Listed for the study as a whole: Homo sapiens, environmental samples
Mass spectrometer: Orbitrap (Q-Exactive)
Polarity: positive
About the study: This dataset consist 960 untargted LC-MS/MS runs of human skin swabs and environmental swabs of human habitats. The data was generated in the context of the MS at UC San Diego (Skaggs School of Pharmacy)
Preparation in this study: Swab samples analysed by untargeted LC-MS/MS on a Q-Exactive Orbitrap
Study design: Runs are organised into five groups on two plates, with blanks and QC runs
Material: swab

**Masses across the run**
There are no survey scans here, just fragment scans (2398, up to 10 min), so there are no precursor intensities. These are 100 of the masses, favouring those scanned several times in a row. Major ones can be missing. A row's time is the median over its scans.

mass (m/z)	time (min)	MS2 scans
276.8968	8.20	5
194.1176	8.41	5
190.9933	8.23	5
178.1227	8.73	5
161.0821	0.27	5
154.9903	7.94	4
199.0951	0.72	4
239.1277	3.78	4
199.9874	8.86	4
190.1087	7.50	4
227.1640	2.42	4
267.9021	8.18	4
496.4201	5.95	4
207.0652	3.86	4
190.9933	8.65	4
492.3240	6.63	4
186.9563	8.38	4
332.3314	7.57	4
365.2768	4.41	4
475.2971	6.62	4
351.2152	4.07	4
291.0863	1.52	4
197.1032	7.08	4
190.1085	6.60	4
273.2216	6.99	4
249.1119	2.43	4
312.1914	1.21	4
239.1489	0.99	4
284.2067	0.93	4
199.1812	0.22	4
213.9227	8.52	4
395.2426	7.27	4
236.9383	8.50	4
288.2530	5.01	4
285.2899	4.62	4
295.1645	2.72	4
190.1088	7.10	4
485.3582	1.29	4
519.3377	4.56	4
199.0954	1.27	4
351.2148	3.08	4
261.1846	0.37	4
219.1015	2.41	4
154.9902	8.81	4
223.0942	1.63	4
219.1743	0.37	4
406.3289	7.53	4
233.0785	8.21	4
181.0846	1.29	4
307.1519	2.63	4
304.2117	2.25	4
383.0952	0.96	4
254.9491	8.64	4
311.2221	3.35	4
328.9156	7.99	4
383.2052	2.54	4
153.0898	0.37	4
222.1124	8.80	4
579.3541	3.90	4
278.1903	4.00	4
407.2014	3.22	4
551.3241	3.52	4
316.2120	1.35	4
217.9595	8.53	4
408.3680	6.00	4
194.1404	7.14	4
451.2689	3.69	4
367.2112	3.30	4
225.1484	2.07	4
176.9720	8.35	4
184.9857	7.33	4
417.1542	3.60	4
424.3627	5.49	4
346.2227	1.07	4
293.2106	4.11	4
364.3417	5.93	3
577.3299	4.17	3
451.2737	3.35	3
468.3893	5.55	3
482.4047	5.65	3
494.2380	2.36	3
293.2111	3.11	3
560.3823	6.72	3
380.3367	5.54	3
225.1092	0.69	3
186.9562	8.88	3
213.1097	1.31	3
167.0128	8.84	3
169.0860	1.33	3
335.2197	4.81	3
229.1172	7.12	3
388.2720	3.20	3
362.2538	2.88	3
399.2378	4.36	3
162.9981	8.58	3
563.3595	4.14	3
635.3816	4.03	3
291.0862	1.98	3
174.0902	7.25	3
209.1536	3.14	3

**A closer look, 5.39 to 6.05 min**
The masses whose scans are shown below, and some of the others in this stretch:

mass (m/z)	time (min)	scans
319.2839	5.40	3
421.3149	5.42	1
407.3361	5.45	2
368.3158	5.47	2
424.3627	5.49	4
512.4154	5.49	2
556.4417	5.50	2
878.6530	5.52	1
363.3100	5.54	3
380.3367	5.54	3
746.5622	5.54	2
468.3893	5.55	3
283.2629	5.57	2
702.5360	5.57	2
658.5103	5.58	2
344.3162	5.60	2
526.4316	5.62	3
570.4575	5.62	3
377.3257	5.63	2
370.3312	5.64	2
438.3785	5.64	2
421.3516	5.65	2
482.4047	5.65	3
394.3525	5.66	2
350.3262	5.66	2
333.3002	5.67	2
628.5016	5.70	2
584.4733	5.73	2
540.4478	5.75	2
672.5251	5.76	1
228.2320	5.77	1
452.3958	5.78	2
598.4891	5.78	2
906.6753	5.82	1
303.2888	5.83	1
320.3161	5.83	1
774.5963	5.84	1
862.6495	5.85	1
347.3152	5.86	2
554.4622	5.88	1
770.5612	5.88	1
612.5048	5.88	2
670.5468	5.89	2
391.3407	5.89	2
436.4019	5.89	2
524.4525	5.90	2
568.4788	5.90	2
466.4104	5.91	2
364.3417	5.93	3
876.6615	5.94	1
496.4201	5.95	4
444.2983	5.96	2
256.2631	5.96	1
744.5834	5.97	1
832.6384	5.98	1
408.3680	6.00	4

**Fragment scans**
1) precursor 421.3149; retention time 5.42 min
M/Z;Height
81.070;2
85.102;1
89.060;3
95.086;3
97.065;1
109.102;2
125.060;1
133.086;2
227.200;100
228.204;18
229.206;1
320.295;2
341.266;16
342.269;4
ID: C22H45O7+; most likely C22H44O7 as [M+H]+. No structure assigned.
Chance of each structure for C22H44O7 [M+H]+:
0.17 CCCCCCCCCCCC(=O)OCCOCCOCCOCCOCCO
0.83 other
Annotated peaks:
227.200: C14H27O2+

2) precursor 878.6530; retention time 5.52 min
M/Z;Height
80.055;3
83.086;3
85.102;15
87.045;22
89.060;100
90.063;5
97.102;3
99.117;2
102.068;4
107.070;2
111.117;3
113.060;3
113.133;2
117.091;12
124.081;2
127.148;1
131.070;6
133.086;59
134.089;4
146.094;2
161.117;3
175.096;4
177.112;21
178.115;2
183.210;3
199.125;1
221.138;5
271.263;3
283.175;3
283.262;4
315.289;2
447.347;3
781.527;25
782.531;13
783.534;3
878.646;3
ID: Low-mass fragments fit 133.086 C6H13O3+, 131.070 C6H11O3+, 117.091 C6H13O2+, 89.060 C4H9O2+, 87.045 C4H7O2+, 85.102 C6H13+. Formula: undetermined. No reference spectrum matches.

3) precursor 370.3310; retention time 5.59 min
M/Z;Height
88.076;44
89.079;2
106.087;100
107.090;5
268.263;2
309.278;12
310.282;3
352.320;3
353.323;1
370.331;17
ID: Tentative: FA 18:1 amide of diethanolamine (C22H43NO3, [M+H]+).
Annotated peaks:
88.076: C4H10NO+
106.087: C4H12NO2+
309.278: C20H37O2+ loss of C2H7NO
352.320: C22H42NO2+ loss of H2O
370.331: C22H44NO3+ precursor

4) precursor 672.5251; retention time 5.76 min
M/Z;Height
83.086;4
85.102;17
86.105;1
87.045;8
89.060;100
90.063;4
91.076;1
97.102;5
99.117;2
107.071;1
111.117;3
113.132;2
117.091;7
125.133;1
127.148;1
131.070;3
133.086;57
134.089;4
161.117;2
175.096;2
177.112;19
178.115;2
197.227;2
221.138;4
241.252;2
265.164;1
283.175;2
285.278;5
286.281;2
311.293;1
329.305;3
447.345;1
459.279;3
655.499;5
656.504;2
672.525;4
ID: C34H74NO11+; most likely C34H70O11 as [M+NH4]+. No structure assigned.
Chance of each structure for C34H70O11 [M+NH4]+:
0.50 CCCCCCCCCCCCCCOCCOCCOCCOCCOCCOCCOCCOCCOCCOCCO
0.50 other
Annotated peaks:
85.102: C6H13+
87.045: C4H7O2+
89.060: C4H9O2+
97.102: C7H13+
117.091: C6H13O2+
133.086: C6H13O3+
177.112: C8H17O4+
285.278: C18H37O2+
655.499: C34H71O11+ loss of NH3
672.525: C34H74NO11+ precursor

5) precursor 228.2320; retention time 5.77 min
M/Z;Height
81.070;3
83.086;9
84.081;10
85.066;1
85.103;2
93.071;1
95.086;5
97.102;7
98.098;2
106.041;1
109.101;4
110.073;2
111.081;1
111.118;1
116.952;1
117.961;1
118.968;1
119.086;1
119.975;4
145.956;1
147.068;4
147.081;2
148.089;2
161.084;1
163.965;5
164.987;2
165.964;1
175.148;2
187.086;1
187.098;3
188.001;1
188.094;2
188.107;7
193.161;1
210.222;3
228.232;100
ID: C14H30NO+; most likely C14H29NO as [M+H]+. No structure assigned.
Chance of each structure for C14H29NO [M+H]+:
0.09 N-tetradecylidenehydroxylamine, CCCCCCCCCCCCCC=NO
0.91 other
Annotated peaks:
81.070: C6H9+
83.086: C6H11+
84.081: C5H10N+
85.066: C5H9O+
95.086: C7H11+
97.102: C7H13+
109.101: C8H13+
111.081: C7H11O+
111.118: C8H15+
210.222: C14H28N+ loss of H2O
228.232: C14H30NO+ precursor

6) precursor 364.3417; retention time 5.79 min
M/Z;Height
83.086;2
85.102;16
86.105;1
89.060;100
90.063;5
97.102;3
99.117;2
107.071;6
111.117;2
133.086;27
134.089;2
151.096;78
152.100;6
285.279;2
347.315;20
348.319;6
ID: Tentatively 2-[2-(2-tetradecoxyethoxy)ethoxy]ethanol, CCCCCCCCCCCCCCOCCOCCOCCO or a related isomer (C20H42O4, [M+NH4]+). Likely class: Organooxygen compounds.
Annotated peaks:
85.102: C6H13+
107.071: C4H11O3+
151.096: C6H15O4+
347.315: C20H43O4+ loss of NH3

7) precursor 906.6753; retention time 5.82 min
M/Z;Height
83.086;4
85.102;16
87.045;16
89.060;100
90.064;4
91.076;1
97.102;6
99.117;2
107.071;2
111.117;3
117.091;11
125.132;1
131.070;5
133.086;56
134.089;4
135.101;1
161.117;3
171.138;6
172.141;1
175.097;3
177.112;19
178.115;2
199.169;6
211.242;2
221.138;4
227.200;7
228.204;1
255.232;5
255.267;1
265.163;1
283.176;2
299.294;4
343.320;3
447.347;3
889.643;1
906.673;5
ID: C45H96NO16+; most likely C45H92O16 as [M+NH4]+. No structure assigned.
Chance of each structure for C45H92O16 [M+NH4]+:
0.22 CCCCCCCCCCCCCCCOCCOCCOCCOCCOCCOCCOCCOCCOCCOCCOCCOCCOCCOCCOCCO
0.78 other
Annotated peaks:
85.102: C6H13+
87.045: C4H7O2+
89.060: C4H9O2+
97.102: C7H13+
117.091: C6H13O2+
131.070: C6H11O3+
133.086: C6H13O3+
171.138: C10H19O2+
177.112: C8H17O4+
199.169: C12H23O2+
227.200: C14H27O2+
255.232: C16H31O2+
299.294: C19H39O2+
906.673: C45H96NO16+ precursor

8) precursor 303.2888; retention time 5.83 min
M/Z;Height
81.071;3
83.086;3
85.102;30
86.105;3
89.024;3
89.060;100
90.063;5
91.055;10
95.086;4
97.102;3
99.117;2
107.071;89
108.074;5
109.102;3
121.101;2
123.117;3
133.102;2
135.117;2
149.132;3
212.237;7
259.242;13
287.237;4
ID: Tentatively 2-(2-tetradecoxyethoxy)ethanol, CCCCCCCCCCCCCCOCCOCCO or a related isomer (C18H38O3, [M+H]+).
Annotated peaks:
85.102: C6H13+
107.071: C4H11O3+

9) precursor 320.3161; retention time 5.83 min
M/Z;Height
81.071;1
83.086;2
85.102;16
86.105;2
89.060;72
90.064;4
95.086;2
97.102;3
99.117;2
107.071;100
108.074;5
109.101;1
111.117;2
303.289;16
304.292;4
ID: Appears at about the same time as scan 8, and the two masses fit one molecule, C18H38O3, as [M+H]+ there and [M+NH4]+ here. The ion is then C18H42NO3+.
Chance of each structure for C18H38O3 [M+NH4]+:
0.25 2-(2-tetradecoxyethoxy)ethanol, CCCCCCCCCCCCCCOCCOCCO
0.04 CC(C)CCCCCCCCCCCOCCOCCO (in silico)
0.71 other
Annotated peaks:
85.102: C6H13+
107.071: C4H11O3+
303.289: C18H39O3+ loss of NH3

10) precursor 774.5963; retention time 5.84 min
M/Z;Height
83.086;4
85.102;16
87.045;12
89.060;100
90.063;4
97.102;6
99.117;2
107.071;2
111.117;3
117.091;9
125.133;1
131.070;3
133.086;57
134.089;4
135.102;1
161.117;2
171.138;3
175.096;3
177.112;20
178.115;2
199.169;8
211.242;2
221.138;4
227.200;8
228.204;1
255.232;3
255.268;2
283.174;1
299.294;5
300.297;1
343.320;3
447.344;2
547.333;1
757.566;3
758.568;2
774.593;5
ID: C39H84NO13+; most likely C39H80O13 as [M+NH4]+. No structure assigned.
Chance of each structure for C39H80O13 [M+NH4]+:
0.49 CCCCCCCCCCCCCCCOCCOCCOCCOCCOCCOCCOCCOCCOCCOCCOCCOCCO
0.51 other
Annotated peaks:
85.102: C6H13+
87.045: C4H7O2+
89.060: C4H9O2+
97.102: C7H13+
117.091: C6H13O2+
133.086: C6H13O3+
177.112: C8H17O4+
199.169: C12H23O2+
227.200: C14H27O2+
299.294: C19H39O2+
774.593: C39H84NO13+ precursor

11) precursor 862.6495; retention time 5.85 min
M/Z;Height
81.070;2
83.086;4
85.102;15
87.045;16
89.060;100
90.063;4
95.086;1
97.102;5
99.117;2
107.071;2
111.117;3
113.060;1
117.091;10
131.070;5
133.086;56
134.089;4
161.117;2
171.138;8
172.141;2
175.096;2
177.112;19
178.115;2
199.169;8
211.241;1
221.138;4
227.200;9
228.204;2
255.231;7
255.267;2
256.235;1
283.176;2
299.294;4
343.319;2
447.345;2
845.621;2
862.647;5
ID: C43H92NO15+; most likely C43H88O15 as [M+NH4]+. No structure assigned.
Annotated peaks:
85.102: C6H13+
87.045: C4H7O2+
89.060: C4H9O2+
97.102: C7H13+
117.091: C6H13O2+
131.070: C6H11O3+
133.086: C6H13O3+
171.138: C10H19O2+
177.112: C8H17O4+
199.169: C12H23O2+
227.200: C14H27O2+
255.231: C16H31O2+
299.294: C19H39O2+
862.647: C43H92NO15+ precursor

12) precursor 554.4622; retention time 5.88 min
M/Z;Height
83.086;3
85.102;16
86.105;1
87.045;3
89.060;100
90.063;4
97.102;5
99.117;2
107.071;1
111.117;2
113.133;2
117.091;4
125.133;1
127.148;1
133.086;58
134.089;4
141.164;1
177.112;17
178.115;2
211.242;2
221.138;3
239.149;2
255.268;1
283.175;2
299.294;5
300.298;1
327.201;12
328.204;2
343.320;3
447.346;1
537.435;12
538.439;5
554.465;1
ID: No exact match. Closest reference: Polidocanol, CCCCCCCCCCCCOCCOCCOCCOCCOCCOCCOCCOCCOCCO ([M+NH4]+ 600.4681), shifted by -46.0055 (-CH2O2). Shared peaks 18, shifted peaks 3. Formula C29H60O8, [M+NH4]+. Treat the relationship as a lead only.
Annotated peaks:
83.086: C6H11+
85.102: C6H13+
87.045: C4H7O2+
97.102: C7H13+
99.117: C7H15+
107.071: C4H11O3+
111.117: C8H15+
113.133: C8H17+
117.091: C6H13O2+
125.133: C9H17+
127.148: C9H19+
211.242: C15H31+
239.149: C10H23O6+
255.268: C17H35O+
283.175: C12H27O7+
327.201: C14H31O8+
537.435: C29H61O8+ loss of NH3
554.465: C29H64NO8+ precursor

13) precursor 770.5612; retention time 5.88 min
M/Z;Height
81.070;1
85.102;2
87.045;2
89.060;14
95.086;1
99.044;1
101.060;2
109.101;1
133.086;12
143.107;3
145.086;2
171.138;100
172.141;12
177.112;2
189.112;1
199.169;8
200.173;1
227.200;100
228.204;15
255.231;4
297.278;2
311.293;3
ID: C39H80NO13+; most likely C39H76O13 as [M+NH4]+. No structure assigned.
Chance of each structure for C39H76O13 [M+NH4]+:
0.14 CCCCCCCCCCCC(=O)OCCOCCOCCOCCOCCOCCOCCOCCOCCOCCOC(=O)CCCCCC
0.06 CCCCCCCCCCC(=O)OCCOCCOCCOCCOCCOCCOCCOCCOCCOCCOC(=O)CCCCCCC (in silico)
0.80 other
Annotated peaks:
89.060: C4H9O2+
133.086: C6H13O3+
171.138: C10H19O2+
199.169: C12H23O2+
227.200: C14H27O2+

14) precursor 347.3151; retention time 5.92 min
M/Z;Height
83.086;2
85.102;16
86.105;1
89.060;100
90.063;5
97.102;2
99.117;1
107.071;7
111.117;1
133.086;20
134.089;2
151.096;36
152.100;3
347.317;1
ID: Elutes with scan 6, and the two masses fit one molecule, C20H42O4, as [M+NH4]+ there and [M+H]+ here. That would make the ion C20H43O4+.
Annotated peaks:
85.102: C6H13+
107.071: C4H11O3+
151.096: C6H15O4+
347.317: C20H43O4+ precursor

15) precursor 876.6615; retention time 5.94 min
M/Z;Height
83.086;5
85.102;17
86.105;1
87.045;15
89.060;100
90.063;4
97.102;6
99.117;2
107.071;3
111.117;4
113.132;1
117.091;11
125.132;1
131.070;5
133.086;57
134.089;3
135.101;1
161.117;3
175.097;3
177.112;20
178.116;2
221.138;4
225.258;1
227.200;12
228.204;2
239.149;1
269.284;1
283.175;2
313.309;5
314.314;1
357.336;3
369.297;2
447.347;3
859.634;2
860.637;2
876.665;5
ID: C44H94NO15+; most likely C44H90O15 as [M+NH4]+. No structure assigned.
Chance of each structure for C44H90O15 [M+NH4]+:
0.43 CCCCCCCCCCCCCCCCOCCOCCOCCOCCOCCOCCOCCOCCOCCOCCOCCOCCOCCOCCO
0.57 other
Annotated peaks:
83.086: C6H11+
85.102: C6H13+
87.045: C4H7O2+
89.060: C4H9O2+
97.102: C7H13+
117.091: C6H13O2+
131.070: C6H11O3+
133.086: C6H13O3+
177.112: C8H17O4+
227.200: C14H27O2+
313.309: C20H41O2+
876.665: C44H94NO15+ precursor

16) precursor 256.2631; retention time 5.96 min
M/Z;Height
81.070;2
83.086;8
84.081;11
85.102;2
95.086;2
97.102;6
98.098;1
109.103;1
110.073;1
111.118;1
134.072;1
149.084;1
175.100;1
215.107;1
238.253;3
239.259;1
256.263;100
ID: C16H34NO+; most likely C16H33NO as [M+H]+. No structure assigned.
Annotated peaks:
81.070: C6H9+
83.086: C6H11+
84.081: C5H10N+
95.086: C7H11+
97.102: C7H13+
238.253: C16H32N+ loss of H2O
256.263: C16H34NO+ precursor

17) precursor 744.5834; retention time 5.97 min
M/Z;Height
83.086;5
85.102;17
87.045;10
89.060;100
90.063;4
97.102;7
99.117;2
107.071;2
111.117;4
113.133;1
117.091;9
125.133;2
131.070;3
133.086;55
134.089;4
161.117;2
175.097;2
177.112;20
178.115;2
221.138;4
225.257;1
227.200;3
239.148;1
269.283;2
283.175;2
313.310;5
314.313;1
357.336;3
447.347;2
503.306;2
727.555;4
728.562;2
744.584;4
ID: C38H82NO12+; most likely C38H78O12 as [M+NH4]+. No structure assigned.
Chance of each structure for C38H78O12 [M+NH4]+:
0.44 CCCCCCCCCCCCCCCCOCCOCCOCCOCCOCCOCCOCCOCCOCCOCCOCCO
0.56 other
Annotated peaks:
83.086: C6H11+
85.102: C6H13+
87.045: C4H7O2+
89.060: C4H9O2+
97.102: C7H13+
117.091: C6H13O2+
133.086: C6H13O3+
177.112: C8H17O4+
313.310: C20H41O2+
727.555: C38H79O12+ loss of NH3
744.584: C38H82NO12+ precursor

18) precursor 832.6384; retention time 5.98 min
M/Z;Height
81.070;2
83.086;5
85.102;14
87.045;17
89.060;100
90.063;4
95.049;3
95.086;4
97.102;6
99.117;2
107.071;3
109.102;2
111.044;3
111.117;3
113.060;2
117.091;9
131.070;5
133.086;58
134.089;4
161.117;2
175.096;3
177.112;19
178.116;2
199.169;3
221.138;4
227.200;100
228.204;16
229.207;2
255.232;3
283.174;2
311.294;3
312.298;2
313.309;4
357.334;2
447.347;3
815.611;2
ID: C42H90NO14+; most likely C42H86O14 as [M+NH4]+. No structure assigned.
Annotated peaks:
83.086: C6H11+
85.102: C6H13+
87.045: C4H7O2+
89.060: C4H9O2+
97.102: C7H13+
117.091: C6H13O2+
131.070: C6H11O3+
133.086: C6H13O3+
177.112: C8H17O4+
227.200: C14H27O2+

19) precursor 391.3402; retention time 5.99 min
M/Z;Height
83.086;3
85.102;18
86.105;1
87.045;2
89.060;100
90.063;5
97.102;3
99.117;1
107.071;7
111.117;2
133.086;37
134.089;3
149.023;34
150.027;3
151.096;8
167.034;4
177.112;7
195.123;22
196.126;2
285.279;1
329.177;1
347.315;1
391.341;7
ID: Ion formula C22H47O5+; adduct and structure open. Possibly formed in the source.
Annotated peaks:
85.102: C6H13+
107.071: C4H11O3+
151.096: C6H15O4+
195.123: C8H19O5+
391.341: C22H47O5+ precursor

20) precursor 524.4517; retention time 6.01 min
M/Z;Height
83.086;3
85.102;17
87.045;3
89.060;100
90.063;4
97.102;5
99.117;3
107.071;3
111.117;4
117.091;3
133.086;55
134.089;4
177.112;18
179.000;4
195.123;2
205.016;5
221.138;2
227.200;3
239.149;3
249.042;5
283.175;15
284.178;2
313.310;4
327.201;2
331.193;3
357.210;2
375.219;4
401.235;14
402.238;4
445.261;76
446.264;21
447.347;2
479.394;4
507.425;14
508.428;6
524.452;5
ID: C28H62NO7+; most likely C28H58O7 as [M+NH4]+. No structure assigned.
Chance of each structure for C28H58O7 [M+NH4]+:
0.44 CCCCCCCCCCCCCCCCOCCOCCOCCOCCOCCOCCO
0.56 other
Annotated peaks:
85.102: C6H13+
97.102: C7H13+
283.175: C12H27O7+
479.394: C26H55O7+ loss of C2H7N
507.425: C28H59O7+ loss of NH3
524.452: C28H62NO7+ precursor

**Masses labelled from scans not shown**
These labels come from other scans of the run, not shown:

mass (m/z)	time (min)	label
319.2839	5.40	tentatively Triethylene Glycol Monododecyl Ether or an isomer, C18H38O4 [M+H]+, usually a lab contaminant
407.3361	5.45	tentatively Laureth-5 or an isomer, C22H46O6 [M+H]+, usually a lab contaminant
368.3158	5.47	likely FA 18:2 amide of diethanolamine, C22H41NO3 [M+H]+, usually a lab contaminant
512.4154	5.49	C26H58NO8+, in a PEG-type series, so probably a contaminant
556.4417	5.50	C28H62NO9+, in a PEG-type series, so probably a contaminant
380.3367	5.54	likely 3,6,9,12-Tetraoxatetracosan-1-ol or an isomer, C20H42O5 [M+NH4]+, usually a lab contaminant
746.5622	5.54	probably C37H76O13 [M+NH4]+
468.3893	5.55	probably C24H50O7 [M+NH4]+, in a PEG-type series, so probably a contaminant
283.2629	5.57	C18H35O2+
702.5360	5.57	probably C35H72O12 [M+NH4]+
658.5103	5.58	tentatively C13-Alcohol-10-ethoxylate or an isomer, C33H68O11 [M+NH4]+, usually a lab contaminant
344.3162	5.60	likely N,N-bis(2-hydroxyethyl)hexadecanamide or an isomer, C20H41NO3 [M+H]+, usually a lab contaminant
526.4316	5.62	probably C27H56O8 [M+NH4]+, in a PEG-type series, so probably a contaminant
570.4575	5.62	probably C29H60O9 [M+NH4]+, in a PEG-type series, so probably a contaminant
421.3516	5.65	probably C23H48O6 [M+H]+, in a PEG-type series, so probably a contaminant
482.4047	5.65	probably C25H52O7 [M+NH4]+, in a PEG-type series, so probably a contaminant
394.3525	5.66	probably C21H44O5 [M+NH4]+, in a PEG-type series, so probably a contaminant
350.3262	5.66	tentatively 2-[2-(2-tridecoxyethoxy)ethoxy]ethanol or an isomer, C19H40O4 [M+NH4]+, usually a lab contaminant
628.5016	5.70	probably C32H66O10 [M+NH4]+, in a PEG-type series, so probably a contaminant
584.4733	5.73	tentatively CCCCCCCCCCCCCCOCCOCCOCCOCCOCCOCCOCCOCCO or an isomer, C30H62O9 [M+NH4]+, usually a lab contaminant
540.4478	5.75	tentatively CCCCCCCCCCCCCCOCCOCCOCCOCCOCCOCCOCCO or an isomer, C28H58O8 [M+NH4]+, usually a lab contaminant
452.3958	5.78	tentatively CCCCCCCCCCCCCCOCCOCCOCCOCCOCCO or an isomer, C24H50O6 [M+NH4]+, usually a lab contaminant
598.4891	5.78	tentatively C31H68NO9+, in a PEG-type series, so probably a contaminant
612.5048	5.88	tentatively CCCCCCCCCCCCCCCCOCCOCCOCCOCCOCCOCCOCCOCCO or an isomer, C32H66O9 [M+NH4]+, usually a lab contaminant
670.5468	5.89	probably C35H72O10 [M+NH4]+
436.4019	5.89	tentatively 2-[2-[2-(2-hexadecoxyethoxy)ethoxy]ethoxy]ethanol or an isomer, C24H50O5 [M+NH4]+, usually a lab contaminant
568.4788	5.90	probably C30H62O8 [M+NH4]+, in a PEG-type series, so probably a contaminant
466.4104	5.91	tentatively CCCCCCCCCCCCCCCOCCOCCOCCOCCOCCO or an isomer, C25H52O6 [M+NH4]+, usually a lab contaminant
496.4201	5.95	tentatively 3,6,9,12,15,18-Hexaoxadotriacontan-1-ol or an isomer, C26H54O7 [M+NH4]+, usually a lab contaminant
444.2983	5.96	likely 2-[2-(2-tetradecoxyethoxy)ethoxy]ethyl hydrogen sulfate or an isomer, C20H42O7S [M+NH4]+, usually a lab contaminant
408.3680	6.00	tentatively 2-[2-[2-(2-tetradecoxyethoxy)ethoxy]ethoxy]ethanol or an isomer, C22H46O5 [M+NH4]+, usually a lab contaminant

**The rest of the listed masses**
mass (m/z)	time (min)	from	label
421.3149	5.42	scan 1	probably C22H44O7 [M+H]+
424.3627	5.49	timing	probably [M+NH4]+ of the molecule that gives 407.3361 (tentatively Laureth-5 or an isomer), usually a lab contaminant
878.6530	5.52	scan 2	not assigned
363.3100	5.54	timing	probably [M+H]+ of the molecule that gives 380.3367 (likely 3,6,9,12-Tetraoxatetracosan-1-ol or an isomer), usually a lab contaminant
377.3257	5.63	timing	probably [M+H]+ of the molecule that gives 394.3525 (C21H44O5), in a PEG-type series, so probably a contaminant
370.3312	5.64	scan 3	tentatively FA 18:1 amide of diethanolamine or an isomer, C22H43NO3 [M+H]+, usually a lab contaminant
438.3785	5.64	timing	probably [M+NH4]+ of the molecule that gives 421.3516 (C23H48O6), in a PEG-type series, so probably a contaminant
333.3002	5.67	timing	probably [M+H]+ of the molecule that gives 350.3262 (tentatively 2-[2-(2-tridecoxyethoxy)ethoxy]ethanol or an isomer), usually a lab contaminant
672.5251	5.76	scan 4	probably C34H70O11 [M+NH4]+
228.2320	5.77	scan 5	probably C14H29NO [M+H]+
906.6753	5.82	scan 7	probably C45H92O16 [M+NH4]+
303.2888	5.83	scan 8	tentatively 2-(2-tetradecoxyethoxy)ethanol or an isomer, C18H38O3 [M+H]+, usually a lab contaminant
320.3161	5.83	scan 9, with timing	probably [M+NH4]+ of the molecule that gives 303.2888 (tentatively 2-(2-tetradecoxyethoxy)ethanol or an isomer), usually a lab contaminant
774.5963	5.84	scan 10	probably C39H80O13 [M+NH4]+
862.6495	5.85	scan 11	probably C43H88O15 [M+NH4]+
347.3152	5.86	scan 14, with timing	probably [M+H]+ of the molecule that gives 364.3417 (tentatively 2-[2-(2-tetradecoxyethoxy)ethoxy]ethanol or an isomer), usually a lab contaminant
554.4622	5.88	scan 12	probably C29H60O8 [M+NH4]+, in a PEG-type series, so probably a contaminant
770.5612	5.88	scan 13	probably C39H76O13 [M+NH4]+
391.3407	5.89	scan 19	C22H47O5+
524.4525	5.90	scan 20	probably C28H58O7 [M+NH4]+, in a PEG-type series, so probably a contaminant
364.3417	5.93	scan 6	tentatively 2-[2-(2-tetradecoxyethoxy)ethoxy]ethanol or an isomer, C20H42O4 [M+NH4]+, usually a lab contaminant
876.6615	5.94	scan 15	probably C44H90O15 [M+NH4]+, in a PEG-type series, so probably a contaminant
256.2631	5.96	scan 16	probably C16H33NO [M+H]+
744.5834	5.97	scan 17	probably C38H78O12 [M+NH4]+, in a PEG-type series, so probably a contaminant
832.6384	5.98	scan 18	probably C42H86O14 [M+NH4]+, in a PEG-type series, so probably a contaminant

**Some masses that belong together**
- At 5.45 min, 2 masses probably come from one molecule, tentatively Laureth-5 or an isomer (C22H46O6), usually a lab contaminant: 407.3361 [M+H]+ and 424.3627 [M+NH4]+.
- At 5.54 min, 2 masses probably come from one molecule, likely 3,6,9,12-Tetraoxatetracosan-1-ol or an isomer (C20H42O5), usually a lab contaminant: 380.3367 [M+NH4]+ and 363.3100 [M+H]+.
- At 5.65 min, 2 masses probably come from one molecule, C23H48O6, in a PEG-type series, so probably a contaminant: 421.3516 [M+H]+ and 438.3785 [M+NH4]+.
- At 5.66 min, 2 masses probably come from one molecule, C21H44O5, in a PEG-type series, so probably a contaminant: 394.3525 [M+NH4]+ and 377.3257 [M+H]+.
- At 5.66 min, 2 masses probably come from one molecule, tentatively 2-[2-(2-tridecoxyethoxy)ethoxy]ethanol or an isomer (C19H40O4), usually a lab contaminant: 350.3262 [M+NH4]+ and 333.3002 [M+H]+.
- At 5.83 min, 2 masses probably come from one molecule, tentatively 2-(2-tetradecoxyethoxy)ethanol or an isomer (C18H38O3), usually a lab contaminant: 303.2888 [M+H]+ and 320.3161 [M+NH4]+.
- At 5.93 min, 2 masses probably come from one molecule, tentatively 2-[2-(2-tetradecoxyethoxy)ethoxy]ethanol or an isomer (C20H42O4), usually a lab contaminant: 364.3417 [M+NH4]+ and 347.3152 [M+H]+.